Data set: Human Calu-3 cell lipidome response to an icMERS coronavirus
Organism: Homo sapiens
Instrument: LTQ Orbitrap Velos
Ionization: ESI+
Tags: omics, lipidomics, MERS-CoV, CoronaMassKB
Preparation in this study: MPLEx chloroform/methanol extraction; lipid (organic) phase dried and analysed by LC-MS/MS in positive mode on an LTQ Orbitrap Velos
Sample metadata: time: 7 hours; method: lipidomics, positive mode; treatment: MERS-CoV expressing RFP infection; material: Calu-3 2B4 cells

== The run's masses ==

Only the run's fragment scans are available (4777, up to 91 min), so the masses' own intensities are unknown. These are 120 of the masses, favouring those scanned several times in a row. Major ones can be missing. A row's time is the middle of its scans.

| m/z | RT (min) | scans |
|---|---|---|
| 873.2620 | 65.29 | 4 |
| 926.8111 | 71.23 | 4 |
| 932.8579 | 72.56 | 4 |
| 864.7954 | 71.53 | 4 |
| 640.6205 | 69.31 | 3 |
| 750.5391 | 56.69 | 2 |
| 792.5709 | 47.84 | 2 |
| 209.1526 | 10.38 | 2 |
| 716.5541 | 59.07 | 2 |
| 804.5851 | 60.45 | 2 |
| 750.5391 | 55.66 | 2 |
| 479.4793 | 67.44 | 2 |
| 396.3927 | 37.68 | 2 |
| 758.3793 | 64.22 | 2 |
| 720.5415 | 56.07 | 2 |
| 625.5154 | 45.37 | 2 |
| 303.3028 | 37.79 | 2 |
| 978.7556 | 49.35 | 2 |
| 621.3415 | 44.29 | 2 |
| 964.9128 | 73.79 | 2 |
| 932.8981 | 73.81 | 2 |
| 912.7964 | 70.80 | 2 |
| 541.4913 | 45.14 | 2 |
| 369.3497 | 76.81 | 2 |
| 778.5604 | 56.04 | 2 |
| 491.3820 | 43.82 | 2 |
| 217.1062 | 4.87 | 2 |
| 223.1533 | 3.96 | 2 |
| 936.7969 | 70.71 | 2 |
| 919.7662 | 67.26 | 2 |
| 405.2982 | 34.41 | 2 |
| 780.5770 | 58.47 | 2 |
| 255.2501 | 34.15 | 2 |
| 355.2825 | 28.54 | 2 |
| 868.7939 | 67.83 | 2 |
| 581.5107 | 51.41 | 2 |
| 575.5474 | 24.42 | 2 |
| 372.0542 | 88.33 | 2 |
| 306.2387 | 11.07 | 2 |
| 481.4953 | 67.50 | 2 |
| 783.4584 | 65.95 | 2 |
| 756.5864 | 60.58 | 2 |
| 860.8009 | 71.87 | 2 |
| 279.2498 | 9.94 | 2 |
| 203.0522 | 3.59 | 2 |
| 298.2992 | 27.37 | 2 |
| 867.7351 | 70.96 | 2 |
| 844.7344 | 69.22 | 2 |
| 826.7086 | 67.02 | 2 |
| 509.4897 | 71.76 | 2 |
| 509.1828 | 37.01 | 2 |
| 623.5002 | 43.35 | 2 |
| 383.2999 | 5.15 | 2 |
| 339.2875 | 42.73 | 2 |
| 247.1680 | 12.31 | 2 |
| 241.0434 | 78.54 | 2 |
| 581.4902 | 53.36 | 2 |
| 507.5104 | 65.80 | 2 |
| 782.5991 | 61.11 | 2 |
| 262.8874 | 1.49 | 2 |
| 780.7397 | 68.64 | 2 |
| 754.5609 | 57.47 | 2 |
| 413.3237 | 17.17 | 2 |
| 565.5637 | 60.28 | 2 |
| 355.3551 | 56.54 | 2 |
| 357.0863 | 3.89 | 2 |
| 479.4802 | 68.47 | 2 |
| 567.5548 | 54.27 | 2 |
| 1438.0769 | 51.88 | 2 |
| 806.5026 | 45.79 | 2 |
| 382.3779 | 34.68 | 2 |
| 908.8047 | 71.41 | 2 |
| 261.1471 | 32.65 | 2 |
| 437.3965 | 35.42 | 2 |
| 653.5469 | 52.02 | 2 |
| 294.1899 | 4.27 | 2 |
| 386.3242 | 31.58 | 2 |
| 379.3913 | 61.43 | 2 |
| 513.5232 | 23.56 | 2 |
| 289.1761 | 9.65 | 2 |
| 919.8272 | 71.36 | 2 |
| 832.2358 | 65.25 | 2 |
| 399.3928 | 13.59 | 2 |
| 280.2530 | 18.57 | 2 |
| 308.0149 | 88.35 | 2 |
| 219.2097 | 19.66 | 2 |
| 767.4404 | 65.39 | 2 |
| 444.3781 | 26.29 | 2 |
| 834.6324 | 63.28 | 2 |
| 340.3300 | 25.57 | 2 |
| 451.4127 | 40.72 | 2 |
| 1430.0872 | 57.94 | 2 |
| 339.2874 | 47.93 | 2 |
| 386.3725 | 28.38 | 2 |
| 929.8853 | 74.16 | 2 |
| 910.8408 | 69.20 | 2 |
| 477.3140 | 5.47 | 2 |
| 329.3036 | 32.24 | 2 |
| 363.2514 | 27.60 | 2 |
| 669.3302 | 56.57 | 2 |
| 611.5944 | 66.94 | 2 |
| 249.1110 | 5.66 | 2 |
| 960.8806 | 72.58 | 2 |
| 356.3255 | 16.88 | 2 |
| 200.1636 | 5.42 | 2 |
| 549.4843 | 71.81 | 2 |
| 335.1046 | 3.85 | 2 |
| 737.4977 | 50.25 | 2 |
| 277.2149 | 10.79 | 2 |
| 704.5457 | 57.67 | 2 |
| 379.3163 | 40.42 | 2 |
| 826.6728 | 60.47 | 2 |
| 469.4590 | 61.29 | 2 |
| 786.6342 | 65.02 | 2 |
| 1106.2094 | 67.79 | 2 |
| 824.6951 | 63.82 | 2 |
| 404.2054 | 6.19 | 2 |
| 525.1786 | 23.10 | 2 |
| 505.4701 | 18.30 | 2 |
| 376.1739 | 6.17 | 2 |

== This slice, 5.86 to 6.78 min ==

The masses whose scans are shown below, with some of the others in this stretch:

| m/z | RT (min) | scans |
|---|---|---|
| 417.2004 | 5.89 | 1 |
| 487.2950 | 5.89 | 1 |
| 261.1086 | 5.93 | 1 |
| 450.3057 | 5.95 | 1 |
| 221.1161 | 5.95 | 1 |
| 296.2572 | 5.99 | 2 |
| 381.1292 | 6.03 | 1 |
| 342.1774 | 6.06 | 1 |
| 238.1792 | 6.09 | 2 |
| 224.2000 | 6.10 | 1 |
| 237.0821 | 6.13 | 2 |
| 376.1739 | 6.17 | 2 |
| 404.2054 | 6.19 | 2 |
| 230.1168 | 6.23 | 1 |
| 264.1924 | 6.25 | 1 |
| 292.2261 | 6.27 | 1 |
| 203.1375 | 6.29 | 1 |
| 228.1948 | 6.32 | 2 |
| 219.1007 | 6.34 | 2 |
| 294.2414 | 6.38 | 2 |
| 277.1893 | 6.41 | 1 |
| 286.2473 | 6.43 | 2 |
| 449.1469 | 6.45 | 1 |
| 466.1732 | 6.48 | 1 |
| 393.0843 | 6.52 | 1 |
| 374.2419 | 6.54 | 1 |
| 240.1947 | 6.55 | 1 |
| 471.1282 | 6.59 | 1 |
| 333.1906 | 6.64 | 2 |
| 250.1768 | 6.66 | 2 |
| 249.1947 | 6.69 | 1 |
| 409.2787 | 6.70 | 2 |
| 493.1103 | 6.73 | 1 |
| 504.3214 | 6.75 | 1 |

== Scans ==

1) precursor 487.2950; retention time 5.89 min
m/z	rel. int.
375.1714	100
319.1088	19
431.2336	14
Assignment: Tentatively CC(C)(C)c1cc2c(c(C(C)(C)C)c1)OP(=O)(O)Oc1c(cc(C(C)(C)C)cc1C(C)(C)C)C2 (C29H43O4P, [M+H]+). (p = 0.52).
Chance of each structure for C29H43O4P [M+H]+: CC(C)(C)c1cc2c(c(C(C)(C)C)c1)OP(=O)(O)Oc1c(cc(C(C)(C)C)cc1C(C)(C)C)C2, p=0.52; CC(C)(C)c1ccc2c(C(C)(C)C)c1Cc1c(C(C)(C)C)ccc(c1C(C)(C)C)OP(=O)(O)O2, p=0.04; COP1(=O)Oc2c(cc(C(C)(C)C)cc2C(C)(C)C)-c2cc(C(C)(C)C)cc(C(C)(C)C)c2O1, p=0.04; CC(C)(C)c1cc2c(c(C(C)(C)C)c1)Cc1c(cc(C(C)(C)C)cc1C(C)(C)C)OP(=O)(O)O2, p=0.04; none of these, p=0.36
Fragment ions: 319.1088: C17H20O4P+ (C12H24 lost); 375.1714: C21H28O4P+ (C8H16 lost); 431.2336: C25H36O4P+ (C4H8 lost)

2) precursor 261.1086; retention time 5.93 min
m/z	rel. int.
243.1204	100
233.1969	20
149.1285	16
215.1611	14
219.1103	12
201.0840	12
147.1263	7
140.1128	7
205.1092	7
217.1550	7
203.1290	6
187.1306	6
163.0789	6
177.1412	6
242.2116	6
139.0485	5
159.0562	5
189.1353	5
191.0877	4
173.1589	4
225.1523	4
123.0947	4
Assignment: Best ion formula, uncertain: C13H18NaO4+. This scan alone may not settle the call. Much of the strong signal is not assigned to this ion.

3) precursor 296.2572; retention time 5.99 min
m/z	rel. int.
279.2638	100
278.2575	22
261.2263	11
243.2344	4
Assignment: The ion is C18H34NO2+. This scan alone may not settle the call. Much of the strong signal is not assigned to this ion.

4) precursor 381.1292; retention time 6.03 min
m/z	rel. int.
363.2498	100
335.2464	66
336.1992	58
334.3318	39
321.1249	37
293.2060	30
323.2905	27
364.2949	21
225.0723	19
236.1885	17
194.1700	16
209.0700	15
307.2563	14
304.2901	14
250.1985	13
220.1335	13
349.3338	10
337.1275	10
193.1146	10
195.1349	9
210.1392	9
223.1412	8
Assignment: Best ion formula, uncertain: C20H22NaO6+.

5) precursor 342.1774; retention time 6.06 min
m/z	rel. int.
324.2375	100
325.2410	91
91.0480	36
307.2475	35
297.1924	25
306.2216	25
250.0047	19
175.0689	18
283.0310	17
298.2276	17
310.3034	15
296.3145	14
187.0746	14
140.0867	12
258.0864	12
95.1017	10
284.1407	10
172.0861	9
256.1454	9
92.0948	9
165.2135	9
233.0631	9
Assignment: Small ions: 172.0861 C10H10N3+. No confident formula. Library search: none.

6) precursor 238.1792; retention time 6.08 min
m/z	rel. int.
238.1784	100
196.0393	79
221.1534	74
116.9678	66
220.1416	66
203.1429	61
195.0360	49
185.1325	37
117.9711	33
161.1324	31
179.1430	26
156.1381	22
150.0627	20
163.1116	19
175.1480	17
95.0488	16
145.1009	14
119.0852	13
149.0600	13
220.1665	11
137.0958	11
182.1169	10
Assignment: The ion is C14H24NO2+. (p = 0.99).
Fragment ions: 95.0488: C6H7O+ (C8H17NO lost); 119.0852: C9H11+ (C5H13NO2 lost); 137.0958: C9H13O+ (C5H11NO lost); 145.1009: C11H13+; 156.1381: C9H18NO+ (C5H6O lost); 161.1324: C12H17+ (C2H7NO2 lost); 163.1116: C11H15O+ (C3H9NO lost); 175.1480: C13H19+ (CH5NO2 lost); 179.1430: C12H19O+ (C2H5NO lost); 182.1169: C10H16NO2+ (C4H8 lost); 185.1325: C14H17+ (2 H2O + NH3 lost); 203.1429: C14H19O+ (H2O + NH3 lost); 221.1534: C14H21O2+ (NH3 lost); 238.1784: C14H24NO2+ (precursor)

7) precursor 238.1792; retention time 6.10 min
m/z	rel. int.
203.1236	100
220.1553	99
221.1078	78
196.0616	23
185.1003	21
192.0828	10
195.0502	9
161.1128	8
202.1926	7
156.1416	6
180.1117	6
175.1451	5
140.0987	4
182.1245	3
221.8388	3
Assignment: The ion is C14H24NO2+. This scan alone may not settle the call. Much of the strong signal is not assigned to this ion.

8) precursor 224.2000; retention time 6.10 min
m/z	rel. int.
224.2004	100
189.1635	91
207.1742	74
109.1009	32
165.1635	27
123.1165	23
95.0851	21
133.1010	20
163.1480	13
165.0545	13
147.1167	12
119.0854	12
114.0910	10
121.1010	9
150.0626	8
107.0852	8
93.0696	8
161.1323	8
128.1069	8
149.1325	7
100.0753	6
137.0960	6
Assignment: A weak lead: FA 14:2 amide, C14H25NO, [M+H]+. (p = 0.74).
Fragment ions: 93.0696: C7H9+ (C7H17NO lost); 95.0851: C7H11+ (C7H15NO lost); 100.0753: C5H10NO+ (C9H16 lost); 107.0852: C8H11+ (C6H15NO lost); 109.1009: C8H13+ (C6H13NO lost); 114.0910: C6H12NO+ (C8H14 lost); 119.0854: C9H11+; 121.1010: C9H13+ (C5H13NO lost); 123.1165: C9H15+ (C5H11NO lost); 128.1069: C7H14NO+ (C7H12 lost); 137.0960: C9H13O+ (C5H13N lost); 147.1167: C11H15+; 149.1325: C11H17+ (C3H9NO lost); 161.1323: C12H17+; 163.1480: C12H19+ (C2H7NO lost); 165.1635: C12H21+ (C2H5NO lost); 189.1635: C14H21+ (H2O + NH3 lost); 207.1742: C14H23O+ (NH3 lost); 224.2004: C14H26NO+ (precursor)

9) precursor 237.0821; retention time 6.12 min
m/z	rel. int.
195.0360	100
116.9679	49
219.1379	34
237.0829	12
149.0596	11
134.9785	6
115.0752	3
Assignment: Likely inorganic or metal-containing ion. (p = 0.54)

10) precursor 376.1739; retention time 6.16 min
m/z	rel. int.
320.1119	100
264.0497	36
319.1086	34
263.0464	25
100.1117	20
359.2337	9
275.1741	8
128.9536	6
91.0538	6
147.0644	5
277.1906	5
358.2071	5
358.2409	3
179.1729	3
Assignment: Best ion formula, uncertain: C20H26NO6+. This scan alone may not settle the call. (p = 0.79).
Fragment ions: 91.0538: C7H7+; 147.0644: C6H11O4+; 264.0497: C12H10NO6+ (C8H16 lost); 320.1119: C16H18NO6+ (C4H8 lost)

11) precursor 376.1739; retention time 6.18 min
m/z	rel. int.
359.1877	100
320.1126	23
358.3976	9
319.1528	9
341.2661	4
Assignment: Best ion formula, uncertain: C20H26NO6+. This scan alone may not settle the call. Much of the strong signal is not assigned to this ion.

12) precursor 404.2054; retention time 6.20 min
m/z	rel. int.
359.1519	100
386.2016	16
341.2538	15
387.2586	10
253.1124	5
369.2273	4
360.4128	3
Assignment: The ion is C22H30NO6+. This scan alone may not settle the call.

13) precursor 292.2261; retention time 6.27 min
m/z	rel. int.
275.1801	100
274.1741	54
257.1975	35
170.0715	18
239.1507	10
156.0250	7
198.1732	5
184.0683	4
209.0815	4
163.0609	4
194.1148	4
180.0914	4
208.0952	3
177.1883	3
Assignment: Best ion formula, uncertain: C18H30NO2+. This scan alone may not settle the call. Much of the strong signal is not assigned to this ion.

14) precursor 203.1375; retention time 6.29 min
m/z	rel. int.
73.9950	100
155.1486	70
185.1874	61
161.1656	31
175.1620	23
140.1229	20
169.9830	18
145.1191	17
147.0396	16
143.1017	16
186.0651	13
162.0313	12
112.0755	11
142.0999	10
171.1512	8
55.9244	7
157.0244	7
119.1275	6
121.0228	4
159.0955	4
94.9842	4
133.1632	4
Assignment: Best ion formula, uncertain: C9H19N2O3+. This scan alone may not settle the call. Much of the strong signal is not assigned to this ion.

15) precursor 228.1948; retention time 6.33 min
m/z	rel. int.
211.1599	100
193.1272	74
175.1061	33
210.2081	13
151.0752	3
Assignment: Best ion formula, uncertain: C13H26NO2+. This scan alone may not settle the call. Much of the strong signal is not assigned to this ion.

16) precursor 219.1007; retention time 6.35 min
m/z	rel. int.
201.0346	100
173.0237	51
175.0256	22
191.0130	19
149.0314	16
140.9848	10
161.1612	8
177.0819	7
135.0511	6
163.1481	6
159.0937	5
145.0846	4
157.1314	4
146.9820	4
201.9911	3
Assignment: The ion is C13H15O3+. This scan alone may not settle the call. Much of the strong signal is not assigned to this ion.

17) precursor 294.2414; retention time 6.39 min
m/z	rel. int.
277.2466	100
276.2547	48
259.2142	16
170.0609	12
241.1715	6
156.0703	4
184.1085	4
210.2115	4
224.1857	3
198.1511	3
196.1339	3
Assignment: Best ion formula, uncertain: C18H32NO2+. This scan alone may not settle the call. Much of the strong signal is not assigned to this ion.

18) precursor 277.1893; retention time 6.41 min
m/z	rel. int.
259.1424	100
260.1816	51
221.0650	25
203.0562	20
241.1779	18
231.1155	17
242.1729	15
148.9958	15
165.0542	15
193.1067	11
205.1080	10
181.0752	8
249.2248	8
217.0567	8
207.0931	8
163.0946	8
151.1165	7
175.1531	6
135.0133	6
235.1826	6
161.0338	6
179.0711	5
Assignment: Best ion formula, uncertain: C16H25N2O2+. This scan alone may not settle the call. Much of the strong signal is not assigned to this ion.

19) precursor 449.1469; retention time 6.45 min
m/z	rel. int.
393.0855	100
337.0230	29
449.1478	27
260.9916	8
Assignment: Best ion formula, uncertain: C19H31O8P2+. This scan alone may not settle the call. (p = 0.71).
Chance of each structure for C19H30O8P2 [M+H]+: CC(C)(C)c1ccc(OP2(=O)OCC3(COP(=O)(O)OC3)CO2)c(C(C)(C)C)c1, p=0.32; none of these, p=0.68
Fragment ions: 260.9916: C5H11O8P2+ (C14H20 lost); 337.0230: C11H15O8P2+ (C8H16 lost); 393.0855: C15H23O8P2+ (C4H8 lost); 449.1478: C19H31O8P2+ (precursor)

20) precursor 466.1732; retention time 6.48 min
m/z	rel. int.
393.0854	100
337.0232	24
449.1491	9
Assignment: Ranked ion formulas (unconfirmed): C28H24N3O4+ 0.60. If right, neutral C28H23N3O4, [M+H]+. Assuming C28H24N3O4+: assigned product ions: 449.1491 C28H21N2O4+, 393.0854 C24H13N2O4+. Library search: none.

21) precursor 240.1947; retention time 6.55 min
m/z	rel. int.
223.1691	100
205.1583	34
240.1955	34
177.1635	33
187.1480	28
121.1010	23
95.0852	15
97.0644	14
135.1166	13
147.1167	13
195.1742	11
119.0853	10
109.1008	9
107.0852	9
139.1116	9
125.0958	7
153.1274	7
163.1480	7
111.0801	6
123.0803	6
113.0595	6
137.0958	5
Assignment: The ion is C14H26NO2+. (p = 0.99).
Fragment ions: 95.0852: C7H11+ (C7H15NO2 lost); 97.0644: C6H9O+ (C8H17NO lost); 107.0852: C8H11+ (C6H15NO2 lost); 109.1008: C8H13+ (C6H13NO2 lost); 111.0801: C7H11O+ (C7H15NO lost); 113.0595: C6H9O2+ (C8H17N lost); 119.0853: C9H11+; 121.1010: C9H13+ (C5H13NO2 lost); 123.0803: C8H11O+ (C6H15NO lost); 125.0958: C8H13O+ (C6H13NO lost); 135.1166: C10H15+ (C4H11NO2 lost); 137.0958: C9H13O+ (C5H13NO lost); 139.1116: C9H15O+ (C5H11NO lost); 147.1167: C11H15+; 153.1274: C10H17O+ (C4H9NO lost); 163.1480: C12H19+ (C2H7NO2 lost); 177.1635: C13H21+ (CH5NO2 lost); 187.1480: C14H19+ (2 H2O + NH3 lost); 195.1742: C13H23O+ (CH3NO lost); 205.1583: C14H21O+ (H2O + NH3 lost); 223.1691: C14H23O2+ (NH3 lost); 240.1955: C14H26NO2+ (precursor)

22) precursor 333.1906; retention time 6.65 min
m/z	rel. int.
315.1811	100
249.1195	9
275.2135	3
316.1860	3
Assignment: Ion C17H25N4O3+, likely [M+H]+ of C17H24N4O3; structure open. This scan alone may not settle the call. (p = 0.92).
Chance of each structure for C17H24N4O3 [M+H]+: CN(C)c1cc2c(cc1NC(=O)C(C)(C)C)n(C)c(=O)c(=O)n2C, p=0.12; CC(C)c1cnc2c(c1NC(=O)C(C)(C)C)c(=O)n(C)c(=O)n2C, p=0.06; CCCc1cnc2c(c1NC(=O)C(C)(C)C)c(=O)n(C)c(=O)n2C, p=0.05; none of these, p=0.77
Fragment ions: 315.1811: C17H23N4O2+ (H2O lost)

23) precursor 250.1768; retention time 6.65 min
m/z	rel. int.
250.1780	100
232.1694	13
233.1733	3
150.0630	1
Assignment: The ion is C13H25NNaO2+. Another ion of the same compound would help confirm this.

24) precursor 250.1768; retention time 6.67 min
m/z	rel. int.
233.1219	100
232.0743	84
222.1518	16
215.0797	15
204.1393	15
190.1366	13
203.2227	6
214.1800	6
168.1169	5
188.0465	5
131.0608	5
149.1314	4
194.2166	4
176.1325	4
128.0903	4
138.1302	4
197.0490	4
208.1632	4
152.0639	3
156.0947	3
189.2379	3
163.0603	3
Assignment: Best ion formula, uncertain: C13H25NNaO2+. Another ion of the same compound would help confirm this. Much of the strong signal is not assigned to this ion.

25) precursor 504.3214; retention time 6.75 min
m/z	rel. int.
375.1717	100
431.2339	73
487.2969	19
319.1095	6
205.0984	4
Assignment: Best ion formula, uncertain: C29H47NO4P+. (p = 0.59).
Chance of each structure for C29H43O4P [M+NH4]+: CC(C)(C)c1cc2c(c(C(C)(C)C)c1)OP(=O)(O)Oc1c(cc(C(C)(C)C)cc1C(C)(C)C)C2, p=0.47; none of these, p=0.53
Fragment ions: 205.0984: C9H18O3P+; 319.1095: C17H20O4P+ (C12H27N lost); 375.1717: C21H28O4P+ (C8H19N lost); 431.2339: C25H36O4P+ (C4H11N lost); 487.2969: C29H44O4P+ (NH3 lost)

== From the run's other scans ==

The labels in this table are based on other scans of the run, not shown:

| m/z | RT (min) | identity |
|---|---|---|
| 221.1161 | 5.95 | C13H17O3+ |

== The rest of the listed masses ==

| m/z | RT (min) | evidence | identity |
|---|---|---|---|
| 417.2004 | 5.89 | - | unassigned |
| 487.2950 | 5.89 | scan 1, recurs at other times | tentatively CC(C)(C)c1cc2c(c(C(C)(C)C)c1)OP(=O)(O)Oc1c(cc(C(C)(C)C)cc1C(C)(C)C)C2, C29H43O4P [M+H]+, usually a lab contaminant (perhaps background, or a peak's tail) |
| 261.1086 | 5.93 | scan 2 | tentatively C13H18NaO4+ (the spectrum may be mixed) |
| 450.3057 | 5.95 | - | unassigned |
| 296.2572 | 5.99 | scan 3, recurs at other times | probably C18H34NO2+ (the spectrum may be mixed) (perhaps background, or a peak's tail) |
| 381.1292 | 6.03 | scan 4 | tentatively C20H22NaO6+ |
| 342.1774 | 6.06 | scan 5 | unassigned |
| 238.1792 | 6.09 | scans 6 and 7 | C14H24NO2+ |
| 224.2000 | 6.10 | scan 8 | tentatively FA 14:2 amide, C14H25NO [M+H]+ |
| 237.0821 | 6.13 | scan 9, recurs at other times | probably an inorganic or metal-containing ion (perhaps background, or a peak's tail) |
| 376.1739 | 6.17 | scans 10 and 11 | tentatively C20H26NO6+ |
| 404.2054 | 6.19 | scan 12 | probably C22H30NO6+ |
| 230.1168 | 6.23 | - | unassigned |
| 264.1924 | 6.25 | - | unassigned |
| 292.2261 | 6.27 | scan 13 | tentatively C18H30NO2+ (the spectrum may be mixed) |
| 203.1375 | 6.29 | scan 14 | tentatively C9H19N2O3+ (the spectrum may be mixed) |
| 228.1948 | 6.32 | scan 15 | tentatively C13H26NO2+ (the spectrum may be mixed) |
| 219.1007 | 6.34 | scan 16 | probably C13H15O3+ (the spectrum may be mixed) |
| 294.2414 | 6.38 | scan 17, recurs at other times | tentatively C18H32NO2+ (the spectrum may be mixed) (perhaps background, or a peak's tail) |
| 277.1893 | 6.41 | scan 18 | tentatively C16H25N2O2+ (the spectrum may be mixed) |
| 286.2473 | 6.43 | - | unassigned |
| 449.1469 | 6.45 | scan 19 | tentatively C19H31O8P2+ |
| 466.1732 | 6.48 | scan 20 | unassigned |
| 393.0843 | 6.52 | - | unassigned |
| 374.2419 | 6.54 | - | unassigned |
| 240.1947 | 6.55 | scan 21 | C14H26NO2+ |
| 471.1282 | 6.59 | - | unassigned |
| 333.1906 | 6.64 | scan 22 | probably C17H24N4O3 [M+H]+ |
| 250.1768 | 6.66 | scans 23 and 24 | probably C13H25NNaO2+ |
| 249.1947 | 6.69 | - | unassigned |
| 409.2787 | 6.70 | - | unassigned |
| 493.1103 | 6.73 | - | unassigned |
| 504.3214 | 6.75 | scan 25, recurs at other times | tentatively C29H47NO4P+ (perhaps background, or a peak's tail) |